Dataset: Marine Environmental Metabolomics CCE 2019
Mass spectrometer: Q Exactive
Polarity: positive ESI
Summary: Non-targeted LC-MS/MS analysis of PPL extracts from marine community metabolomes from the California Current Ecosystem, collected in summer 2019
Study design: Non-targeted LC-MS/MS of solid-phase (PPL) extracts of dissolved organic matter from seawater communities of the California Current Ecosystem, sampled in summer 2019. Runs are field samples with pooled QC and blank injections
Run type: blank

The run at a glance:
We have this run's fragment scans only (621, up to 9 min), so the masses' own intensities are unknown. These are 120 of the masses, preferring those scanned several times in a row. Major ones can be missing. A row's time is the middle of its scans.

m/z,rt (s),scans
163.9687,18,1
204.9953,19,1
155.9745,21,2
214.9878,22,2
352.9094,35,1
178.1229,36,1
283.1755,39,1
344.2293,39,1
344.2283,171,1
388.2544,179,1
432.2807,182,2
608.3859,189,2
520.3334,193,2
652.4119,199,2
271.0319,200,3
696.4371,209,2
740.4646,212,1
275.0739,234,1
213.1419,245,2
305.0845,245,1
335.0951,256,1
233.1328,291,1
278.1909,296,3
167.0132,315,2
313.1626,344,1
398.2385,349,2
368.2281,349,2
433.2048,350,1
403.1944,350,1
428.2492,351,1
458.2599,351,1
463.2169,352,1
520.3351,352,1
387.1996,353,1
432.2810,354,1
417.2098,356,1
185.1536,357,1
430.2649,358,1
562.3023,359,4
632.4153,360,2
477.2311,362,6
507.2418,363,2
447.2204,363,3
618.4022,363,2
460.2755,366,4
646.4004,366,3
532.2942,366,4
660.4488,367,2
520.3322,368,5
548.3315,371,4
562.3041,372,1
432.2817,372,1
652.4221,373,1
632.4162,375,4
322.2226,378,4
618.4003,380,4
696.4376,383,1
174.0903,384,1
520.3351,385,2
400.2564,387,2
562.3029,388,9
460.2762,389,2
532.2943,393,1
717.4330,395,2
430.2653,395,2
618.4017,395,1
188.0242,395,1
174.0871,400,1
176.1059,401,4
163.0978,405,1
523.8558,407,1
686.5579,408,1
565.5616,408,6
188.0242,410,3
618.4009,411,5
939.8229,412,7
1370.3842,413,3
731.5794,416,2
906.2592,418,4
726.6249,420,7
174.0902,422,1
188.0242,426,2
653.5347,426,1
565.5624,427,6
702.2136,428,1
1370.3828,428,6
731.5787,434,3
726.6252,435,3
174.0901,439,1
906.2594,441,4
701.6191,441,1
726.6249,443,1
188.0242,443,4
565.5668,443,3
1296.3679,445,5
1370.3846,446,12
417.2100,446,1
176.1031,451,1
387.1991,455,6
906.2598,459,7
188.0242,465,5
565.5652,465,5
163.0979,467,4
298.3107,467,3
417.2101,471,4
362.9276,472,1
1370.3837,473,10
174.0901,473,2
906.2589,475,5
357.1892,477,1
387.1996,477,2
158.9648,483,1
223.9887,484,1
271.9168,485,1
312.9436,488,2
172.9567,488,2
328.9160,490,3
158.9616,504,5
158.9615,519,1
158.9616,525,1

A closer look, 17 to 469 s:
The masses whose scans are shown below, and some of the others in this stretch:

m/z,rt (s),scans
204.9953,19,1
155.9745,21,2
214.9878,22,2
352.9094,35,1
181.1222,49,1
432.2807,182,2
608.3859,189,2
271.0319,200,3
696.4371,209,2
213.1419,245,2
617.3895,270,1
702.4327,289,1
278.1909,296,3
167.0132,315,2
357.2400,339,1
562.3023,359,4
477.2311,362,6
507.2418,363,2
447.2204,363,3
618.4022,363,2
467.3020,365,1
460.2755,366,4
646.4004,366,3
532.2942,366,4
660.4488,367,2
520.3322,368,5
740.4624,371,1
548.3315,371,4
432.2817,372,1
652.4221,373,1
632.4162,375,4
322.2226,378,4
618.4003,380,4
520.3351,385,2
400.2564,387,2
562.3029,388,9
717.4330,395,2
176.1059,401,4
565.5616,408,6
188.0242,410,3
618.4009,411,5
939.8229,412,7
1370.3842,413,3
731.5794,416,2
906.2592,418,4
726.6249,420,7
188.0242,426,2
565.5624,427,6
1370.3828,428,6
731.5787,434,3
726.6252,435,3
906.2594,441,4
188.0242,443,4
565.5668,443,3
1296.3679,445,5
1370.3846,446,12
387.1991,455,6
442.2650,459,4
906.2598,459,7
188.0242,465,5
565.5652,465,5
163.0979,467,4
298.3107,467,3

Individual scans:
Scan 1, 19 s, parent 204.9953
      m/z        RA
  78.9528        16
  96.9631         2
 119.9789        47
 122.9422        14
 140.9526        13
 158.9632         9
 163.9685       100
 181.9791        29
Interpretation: Likely inorganic or metal-containing ion. Confidence 0.80.

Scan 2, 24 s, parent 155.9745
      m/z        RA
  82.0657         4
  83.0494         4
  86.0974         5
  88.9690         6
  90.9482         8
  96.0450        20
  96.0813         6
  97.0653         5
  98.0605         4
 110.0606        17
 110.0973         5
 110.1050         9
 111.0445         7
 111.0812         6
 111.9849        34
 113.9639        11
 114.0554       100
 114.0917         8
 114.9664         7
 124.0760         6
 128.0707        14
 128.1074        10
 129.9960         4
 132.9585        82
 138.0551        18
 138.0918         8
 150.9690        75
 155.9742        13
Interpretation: Likely inorganic or metal-containing ion. A better scan would help confirm this. Confidence 0.78.

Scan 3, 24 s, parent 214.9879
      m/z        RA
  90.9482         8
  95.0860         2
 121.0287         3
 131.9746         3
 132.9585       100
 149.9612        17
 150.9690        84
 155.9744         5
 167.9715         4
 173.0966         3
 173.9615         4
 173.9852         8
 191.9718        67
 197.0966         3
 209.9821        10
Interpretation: Likely inorganic or metal-containing ion. Confidence 0.80.

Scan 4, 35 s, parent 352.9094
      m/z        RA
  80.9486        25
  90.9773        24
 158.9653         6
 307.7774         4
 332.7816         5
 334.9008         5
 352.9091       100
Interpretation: Likely inorganic or metal-containing ion. Confidence 0.80.

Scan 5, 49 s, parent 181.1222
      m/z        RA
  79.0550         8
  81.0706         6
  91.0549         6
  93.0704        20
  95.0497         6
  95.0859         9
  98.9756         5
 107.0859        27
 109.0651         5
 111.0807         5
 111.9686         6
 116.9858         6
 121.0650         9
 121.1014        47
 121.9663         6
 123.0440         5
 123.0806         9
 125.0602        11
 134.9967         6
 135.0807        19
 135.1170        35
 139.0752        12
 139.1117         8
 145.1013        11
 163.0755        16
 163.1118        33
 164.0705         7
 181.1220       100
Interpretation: Likely Dihydroactinidiolide, CC1(C)CCCC2(C)OC(=O)C=C12 (C11H16O2, [M+H]+). Confidence 0.79.
Ranked candidates for C11H16O2 [M+H]+:
  Dihydroactinidiolide, CC1(C)CCCC2(C)OC(=O)C=C12, p=79%
  none of these, p=21%
Annotated peaks:
  79.0550 C6H7+
  81.0706 C6H9+
  91.0549 C7H7+
  93.0704 C7H9+
  95.0497 C6H7O+
  95.0859 C7H11+
  107.0859 C8H11+
  109.0651 C7H9O+
  111.0807 C7H11O+
  121.0650 C8H9O+
  121.1014 C9H13+
  123.0440 C7H7O2+
  123.0806 C8H11O+
  125.0602 C7H9O2+
  135.0807 C9H11O+
  135.1170 C10H15+
  139.0752 C8H11O2+
  139.1117 C9H15O+
  145.1013 C11H13+
  163.1118 C11H15O+
  181.1220 C11H17O2+ (precursor)

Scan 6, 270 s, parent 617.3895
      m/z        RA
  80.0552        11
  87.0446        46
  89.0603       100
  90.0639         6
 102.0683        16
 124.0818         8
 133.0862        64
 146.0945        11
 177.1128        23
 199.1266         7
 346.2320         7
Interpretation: Low-mass fragments fit 89.0603 C4H9O2+, 87.0446 C4H7O2+. No formula scored well. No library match.

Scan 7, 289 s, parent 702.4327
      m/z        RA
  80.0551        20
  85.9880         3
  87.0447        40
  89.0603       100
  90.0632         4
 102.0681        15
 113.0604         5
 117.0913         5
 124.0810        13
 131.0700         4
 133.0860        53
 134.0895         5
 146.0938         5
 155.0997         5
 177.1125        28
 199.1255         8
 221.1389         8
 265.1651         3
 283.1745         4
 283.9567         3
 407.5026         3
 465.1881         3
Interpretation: Low-mass fragments fit 113.0604 C6H9O2+, 89.0603 C4H9O2+, 87.0447 C4H7O2+. No formula scored well. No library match.

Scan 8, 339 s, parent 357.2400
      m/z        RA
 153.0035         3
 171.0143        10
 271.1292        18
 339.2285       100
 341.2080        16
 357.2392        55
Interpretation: Candidate ion formulas, none certain: C18H33N2O5+ 0.39. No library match.

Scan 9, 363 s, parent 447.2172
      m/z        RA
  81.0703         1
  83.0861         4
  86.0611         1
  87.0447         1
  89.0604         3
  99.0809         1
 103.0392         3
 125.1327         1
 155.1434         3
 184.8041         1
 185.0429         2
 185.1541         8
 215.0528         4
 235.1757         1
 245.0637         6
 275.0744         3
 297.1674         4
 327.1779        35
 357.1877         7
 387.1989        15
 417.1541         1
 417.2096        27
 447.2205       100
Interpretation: Losses from the precursor: C2H4O2 to 387.1989. Low-mass fragments fit 103.0392 C4H7O3+, 89.0604 C4H9O2+, 83.0861 C6H11+. No formula scored well. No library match.

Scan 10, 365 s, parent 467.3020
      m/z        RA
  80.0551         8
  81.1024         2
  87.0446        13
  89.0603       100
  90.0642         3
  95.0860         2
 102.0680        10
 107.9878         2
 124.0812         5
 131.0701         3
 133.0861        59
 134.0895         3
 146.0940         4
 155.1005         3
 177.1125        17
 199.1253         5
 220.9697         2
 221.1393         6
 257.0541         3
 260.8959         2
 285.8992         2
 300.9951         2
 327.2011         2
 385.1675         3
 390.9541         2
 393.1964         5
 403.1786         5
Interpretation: Low-mass fragments fit 89.0603 C4H9O2+, 87.0446 C4H7O2+. Candidate ion formulas, none certain: C26H43O7+ 0.30. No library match.

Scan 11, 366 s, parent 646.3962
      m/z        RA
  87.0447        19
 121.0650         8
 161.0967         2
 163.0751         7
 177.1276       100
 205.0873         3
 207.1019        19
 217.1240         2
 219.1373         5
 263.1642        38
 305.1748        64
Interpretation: C36H56NO9+; most likely C36H52O9 as [M+NH4]+. No structure assigned. Confidence 0.86.
Ranked candidates for C36H52O9 [M+NH4]+:
  CC(=O)Oc1c(C)cc(CCC(=O)OCCOCCOCCOC(=O)CCc2cc(C)c(O)c(C(C)(C)C)c2)cc1C(C)(C)C (in silico), p=20%
  none of these, p=80%
Annotated peaks:
  87.0447 C4H7O2+
  121.0650 C8H9O+
  163.0751 C10H11O2+
  177.1276 C12H17O+
  207.1019 C12H15O3+
  263.1642 C16H23O3+
  305.1748 C18H25O4+

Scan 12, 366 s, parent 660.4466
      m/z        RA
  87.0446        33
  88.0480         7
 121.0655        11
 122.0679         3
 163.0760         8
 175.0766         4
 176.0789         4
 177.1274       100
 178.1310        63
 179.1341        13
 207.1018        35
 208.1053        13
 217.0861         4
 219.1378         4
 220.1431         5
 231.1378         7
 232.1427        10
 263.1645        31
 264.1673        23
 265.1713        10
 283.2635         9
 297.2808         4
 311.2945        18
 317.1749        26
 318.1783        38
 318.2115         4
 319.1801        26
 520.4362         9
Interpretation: Ion formula probably C38H62NO8+. A better scan would help confirm this. Confidence 0.71.
Annotated peaks:
  87.0446 C4H7O2+
  121.0655 C8H9O+
  163.0760 C10H11O2+
  175.0766 C11H11O2+
  177.1274 C12H17O+
  207.1018 C12H15O3+
  231.1378 C15H19O2+
  263.1645 C16H23O3+
  283.2635 C18H35O2+
  311.2945 C20H39O2+
  317.1749 C19H25O4+
  319.1801 C18H25NO4+•

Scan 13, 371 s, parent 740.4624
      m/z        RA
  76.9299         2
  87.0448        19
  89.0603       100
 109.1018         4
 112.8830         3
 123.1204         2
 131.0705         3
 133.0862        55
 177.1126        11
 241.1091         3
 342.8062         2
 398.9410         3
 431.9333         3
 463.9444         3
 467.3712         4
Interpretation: [M+NH4]+ of C32H66O17; probably HO-PEG16-OH, OCCOCCOCCOCCOCCOCCOCCOCCOCCOCCOCCOCCOCCOCCOCCOCCO or a near isomer. Confidence 0.90.
Ranked candidates for C32H66O17 [M+NH4]+:
  HO-PEG16-OH, OCCOCCOCCOCCOCCOCCOCCOCCOCCOCCOCCOCCOCCOCCOCCOCCO, p=41%
  none of these, p=59%
Annotated peaks:
  87.0448 C4H7O2+
  89.0603 C4H9O2+
  133.0862 C6H13O3+
  177.1126 C8H17O4+

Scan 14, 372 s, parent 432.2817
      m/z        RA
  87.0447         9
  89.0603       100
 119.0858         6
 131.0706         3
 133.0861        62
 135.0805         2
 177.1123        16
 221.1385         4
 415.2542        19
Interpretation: [M+NH4]+ of C18H38O10; best candidate, uncertain: Nonaethylene glycol, OCCOCCOCCOCCOCCOCCOCCOCCOCCO. Confidence 0.50.
Ranked candidates for C18H38O10 [M+NH4]+:
  Nonaethylene glycol, OCCOCCOCCOCCOCCOCCOCCOCCOCCO, p=50%
  none of these, p=50%
Annotated peaks:
  87.0447 C4H7O2+
  89.0603 C4H9O2+
  119.0858 C9H11+
  133.0861 C6H13O3+
  177.1123 C8H17O4+
  415.2542 C18H39O10+

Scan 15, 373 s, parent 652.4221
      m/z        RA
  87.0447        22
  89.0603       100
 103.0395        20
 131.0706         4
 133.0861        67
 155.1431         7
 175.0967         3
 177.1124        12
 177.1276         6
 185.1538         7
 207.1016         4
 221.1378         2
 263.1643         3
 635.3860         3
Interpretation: Low-mass fragments fit 103.0395 C4H7O3+, 89.0603 C4H9O2+, 87.0447 C4H7O2+. No formula scored well. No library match.

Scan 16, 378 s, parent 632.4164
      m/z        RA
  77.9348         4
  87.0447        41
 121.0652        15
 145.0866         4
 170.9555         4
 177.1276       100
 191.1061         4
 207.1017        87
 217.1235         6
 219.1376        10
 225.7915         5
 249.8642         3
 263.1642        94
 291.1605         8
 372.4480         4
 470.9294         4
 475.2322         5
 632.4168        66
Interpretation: C36H58NO8+; most likely C36H54O8 as [M+NH4]+. No structure assigned. Confidence 0.74.
Ranked candidates for C36H54O8 [M+NH4]+:
  Cc1cc(CCC(=O)OCCOCCCCOCCOC(=O)CCc2cc(C)c(O)c(C(C)(C)C)c2)cc(C(C)(C)C)c1O (in silico), p=16%
  none of these, p=84%
Annotated peaks:
  87.0447 C4H7O2+
  121.0652 C8H9O+
  177.1276 C12H17O+
  207.1017 C12H15O3+
  217.1235 C14H17O2+
  263.1642 C16H23O3+
  291.1605 C17H23O4+
  632.4168 C36H58NO8+ (precursor)

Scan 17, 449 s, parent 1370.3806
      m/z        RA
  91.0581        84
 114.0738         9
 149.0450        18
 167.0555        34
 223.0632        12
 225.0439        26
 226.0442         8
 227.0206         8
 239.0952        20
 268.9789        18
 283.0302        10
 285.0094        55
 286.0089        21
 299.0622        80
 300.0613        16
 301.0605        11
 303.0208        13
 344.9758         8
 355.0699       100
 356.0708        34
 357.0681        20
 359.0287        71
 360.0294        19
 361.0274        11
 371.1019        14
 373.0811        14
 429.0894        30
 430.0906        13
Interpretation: Likely siloxane background ion. Confidence 0.95.

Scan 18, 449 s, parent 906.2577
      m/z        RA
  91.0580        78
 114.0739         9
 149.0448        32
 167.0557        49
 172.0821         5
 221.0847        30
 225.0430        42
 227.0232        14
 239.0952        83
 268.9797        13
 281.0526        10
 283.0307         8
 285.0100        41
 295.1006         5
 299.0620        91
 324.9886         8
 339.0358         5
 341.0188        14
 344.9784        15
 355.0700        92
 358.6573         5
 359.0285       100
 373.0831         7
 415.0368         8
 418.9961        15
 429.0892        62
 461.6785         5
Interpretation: Likely siloxane background ion. Confidence 0.95.

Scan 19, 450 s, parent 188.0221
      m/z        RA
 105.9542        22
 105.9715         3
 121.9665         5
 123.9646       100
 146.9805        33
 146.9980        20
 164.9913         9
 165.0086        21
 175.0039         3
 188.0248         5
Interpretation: Likely inorganic or metal-containing ion. Confidence 0.80.

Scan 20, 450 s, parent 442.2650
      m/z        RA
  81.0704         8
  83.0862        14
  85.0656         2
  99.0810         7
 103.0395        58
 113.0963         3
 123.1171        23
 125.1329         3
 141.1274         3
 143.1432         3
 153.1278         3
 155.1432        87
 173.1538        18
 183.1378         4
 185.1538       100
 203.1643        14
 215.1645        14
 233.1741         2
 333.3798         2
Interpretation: C19H40NO10+; most likely C19H36O10 as [M+NH4]+. No structure assigned. Confidence 0.86.
Annotated peaks:
  81.0704 C6H9+
  83.0862 C6H11+
  99.0810 C6H11O+
  103.0395 C4H7O3+
  123.1171 C9H15+
  155.1432 C10H19O+
  173.1538 C10H21O2+
  185.1538 C11H21O2+
  203.1643 C11H23O3+
  215.1645 C12H23O3+

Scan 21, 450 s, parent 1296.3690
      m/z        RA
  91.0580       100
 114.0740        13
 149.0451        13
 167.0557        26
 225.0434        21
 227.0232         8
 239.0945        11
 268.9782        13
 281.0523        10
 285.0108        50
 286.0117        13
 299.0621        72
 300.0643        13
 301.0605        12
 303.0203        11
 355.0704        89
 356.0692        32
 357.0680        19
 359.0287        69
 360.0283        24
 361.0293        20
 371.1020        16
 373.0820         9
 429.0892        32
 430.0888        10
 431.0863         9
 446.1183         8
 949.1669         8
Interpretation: Likely siloxane background ion. Confidence 0.95.

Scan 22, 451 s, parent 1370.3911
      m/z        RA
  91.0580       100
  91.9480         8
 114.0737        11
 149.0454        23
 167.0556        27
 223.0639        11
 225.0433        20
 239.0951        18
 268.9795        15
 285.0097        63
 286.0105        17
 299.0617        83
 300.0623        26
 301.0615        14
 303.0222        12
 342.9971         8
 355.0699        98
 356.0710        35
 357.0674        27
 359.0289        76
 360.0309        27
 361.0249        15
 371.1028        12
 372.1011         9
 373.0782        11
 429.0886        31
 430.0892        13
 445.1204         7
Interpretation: Likely siloxane background ion. Confidence 0.95.

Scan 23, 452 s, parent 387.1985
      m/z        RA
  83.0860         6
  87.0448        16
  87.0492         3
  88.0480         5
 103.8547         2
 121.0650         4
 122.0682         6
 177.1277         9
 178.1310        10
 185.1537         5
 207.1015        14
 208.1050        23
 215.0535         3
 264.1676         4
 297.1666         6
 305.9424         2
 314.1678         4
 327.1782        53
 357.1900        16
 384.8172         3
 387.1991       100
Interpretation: C17H32NaO8+; most likely C17H32O8 as [M+Na]+. No structure assigned. This ion alone may not settle the call. Confidence 0.89.
Annotated peaks:
  83.0860 C6H11+
  87.0448 C4H7O2+
  121.0650 C8H9O+
  177.1277 C12H17O+
  185.1537 C11H21O2+
  207.1015 C12H15O3+
  215.0535 C7H12NaO6+
  327.1782 C15H28NaO6+
  357.1900 C16H30NaO7+
  387.1991 C17H32NaO8+ (precursor)

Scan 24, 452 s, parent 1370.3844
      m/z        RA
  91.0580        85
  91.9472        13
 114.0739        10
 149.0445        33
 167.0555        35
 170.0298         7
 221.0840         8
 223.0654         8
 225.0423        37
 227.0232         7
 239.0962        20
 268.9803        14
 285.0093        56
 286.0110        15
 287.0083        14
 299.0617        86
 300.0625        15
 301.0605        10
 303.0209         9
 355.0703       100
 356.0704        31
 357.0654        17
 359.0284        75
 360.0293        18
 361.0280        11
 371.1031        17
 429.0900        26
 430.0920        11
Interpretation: Likely siloxane background ion. Confidence 0.95.

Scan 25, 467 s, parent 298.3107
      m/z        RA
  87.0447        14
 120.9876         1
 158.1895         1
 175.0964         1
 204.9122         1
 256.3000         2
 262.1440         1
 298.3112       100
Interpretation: Losses from the precursor: C2H2O to 256.3000. Low-mass fragments fit 87.0447 C4H7O2+. No formula scored well. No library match.

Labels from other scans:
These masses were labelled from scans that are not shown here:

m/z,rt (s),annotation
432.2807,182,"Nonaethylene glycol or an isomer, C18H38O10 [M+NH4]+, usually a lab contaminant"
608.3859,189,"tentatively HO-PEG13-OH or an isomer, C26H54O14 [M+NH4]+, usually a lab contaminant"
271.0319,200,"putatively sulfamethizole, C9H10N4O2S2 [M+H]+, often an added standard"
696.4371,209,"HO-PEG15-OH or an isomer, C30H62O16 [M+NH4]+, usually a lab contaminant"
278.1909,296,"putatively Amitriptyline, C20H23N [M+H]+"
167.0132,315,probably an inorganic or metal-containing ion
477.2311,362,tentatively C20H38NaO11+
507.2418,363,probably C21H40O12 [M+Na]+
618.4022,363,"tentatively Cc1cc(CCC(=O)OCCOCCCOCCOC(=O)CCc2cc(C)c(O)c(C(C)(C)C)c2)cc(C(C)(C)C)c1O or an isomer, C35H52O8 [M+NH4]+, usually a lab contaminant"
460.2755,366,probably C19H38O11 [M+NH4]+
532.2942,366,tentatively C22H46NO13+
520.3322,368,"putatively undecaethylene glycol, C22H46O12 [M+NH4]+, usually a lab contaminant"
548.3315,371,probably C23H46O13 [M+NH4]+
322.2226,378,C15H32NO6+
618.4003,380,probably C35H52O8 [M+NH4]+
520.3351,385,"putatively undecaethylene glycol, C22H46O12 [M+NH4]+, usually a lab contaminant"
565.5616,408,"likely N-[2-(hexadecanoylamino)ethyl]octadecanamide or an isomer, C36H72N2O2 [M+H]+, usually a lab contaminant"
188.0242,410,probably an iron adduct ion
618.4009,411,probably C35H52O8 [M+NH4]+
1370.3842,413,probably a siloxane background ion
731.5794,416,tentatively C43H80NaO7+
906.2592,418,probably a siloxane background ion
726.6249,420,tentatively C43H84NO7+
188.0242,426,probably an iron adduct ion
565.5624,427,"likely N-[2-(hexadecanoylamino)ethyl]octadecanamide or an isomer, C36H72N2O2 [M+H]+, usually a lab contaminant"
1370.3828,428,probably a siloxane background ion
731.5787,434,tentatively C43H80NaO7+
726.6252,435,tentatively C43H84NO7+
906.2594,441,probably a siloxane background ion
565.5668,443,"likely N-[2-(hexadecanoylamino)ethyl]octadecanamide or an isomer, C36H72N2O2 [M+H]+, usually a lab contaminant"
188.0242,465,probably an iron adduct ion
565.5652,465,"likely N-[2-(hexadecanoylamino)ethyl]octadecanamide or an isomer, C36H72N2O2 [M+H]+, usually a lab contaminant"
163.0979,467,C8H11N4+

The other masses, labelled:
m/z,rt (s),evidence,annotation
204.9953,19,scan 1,probably an inorganic or metal-containing ion
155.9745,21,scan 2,probably an inorganic or metal-containing ion
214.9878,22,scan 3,probably an inorganic or metal-containing ion
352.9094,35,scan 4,probably an inorganic or metal-containing ion
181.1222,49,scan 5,"likely Dihydroactinidiolide, C11H16O2 [M+H]+"
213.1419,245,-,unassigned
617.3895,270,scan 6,unassigned
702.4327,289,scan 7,unassigned
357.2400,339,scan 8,unassigned
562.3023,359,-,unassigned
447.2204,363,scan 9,unassigned
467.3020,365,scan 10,unassigned
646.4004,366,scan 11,probably C36H52O9 [M+NH4]+
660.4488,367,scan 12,tentatively C38H62NO8+
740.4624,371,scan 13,"likely HO-PEG16-OH or an isomer, C32H66O17 [M+NH4]+, usually a lab contaminant"
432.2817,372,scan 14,"tentatively Nonaethylene glycol, C18H38O10 [M+NH4]+, usually a lab contaminant"
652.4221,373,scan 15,unassigned
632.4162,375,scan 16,probably C36H54O8 [M+NH4]+
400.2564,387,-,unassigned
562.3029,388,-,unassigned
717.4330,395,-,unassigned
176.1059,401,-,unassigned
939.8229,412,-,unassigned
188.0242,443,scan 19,probably an inorganic or metal-containing ion
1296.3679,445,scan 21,probably a siloxane background ion
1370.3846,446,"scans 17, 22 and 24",probably a siloxane background ion
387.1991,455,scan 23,probably C17H32O8 [M+Na]+
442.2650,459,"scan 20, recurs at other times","probably C19H36O10 [M+NH4]+ (perhaps background, or a peak's tail)"
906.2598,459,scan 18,probably a siloxane background ion
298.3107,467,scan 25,unassigned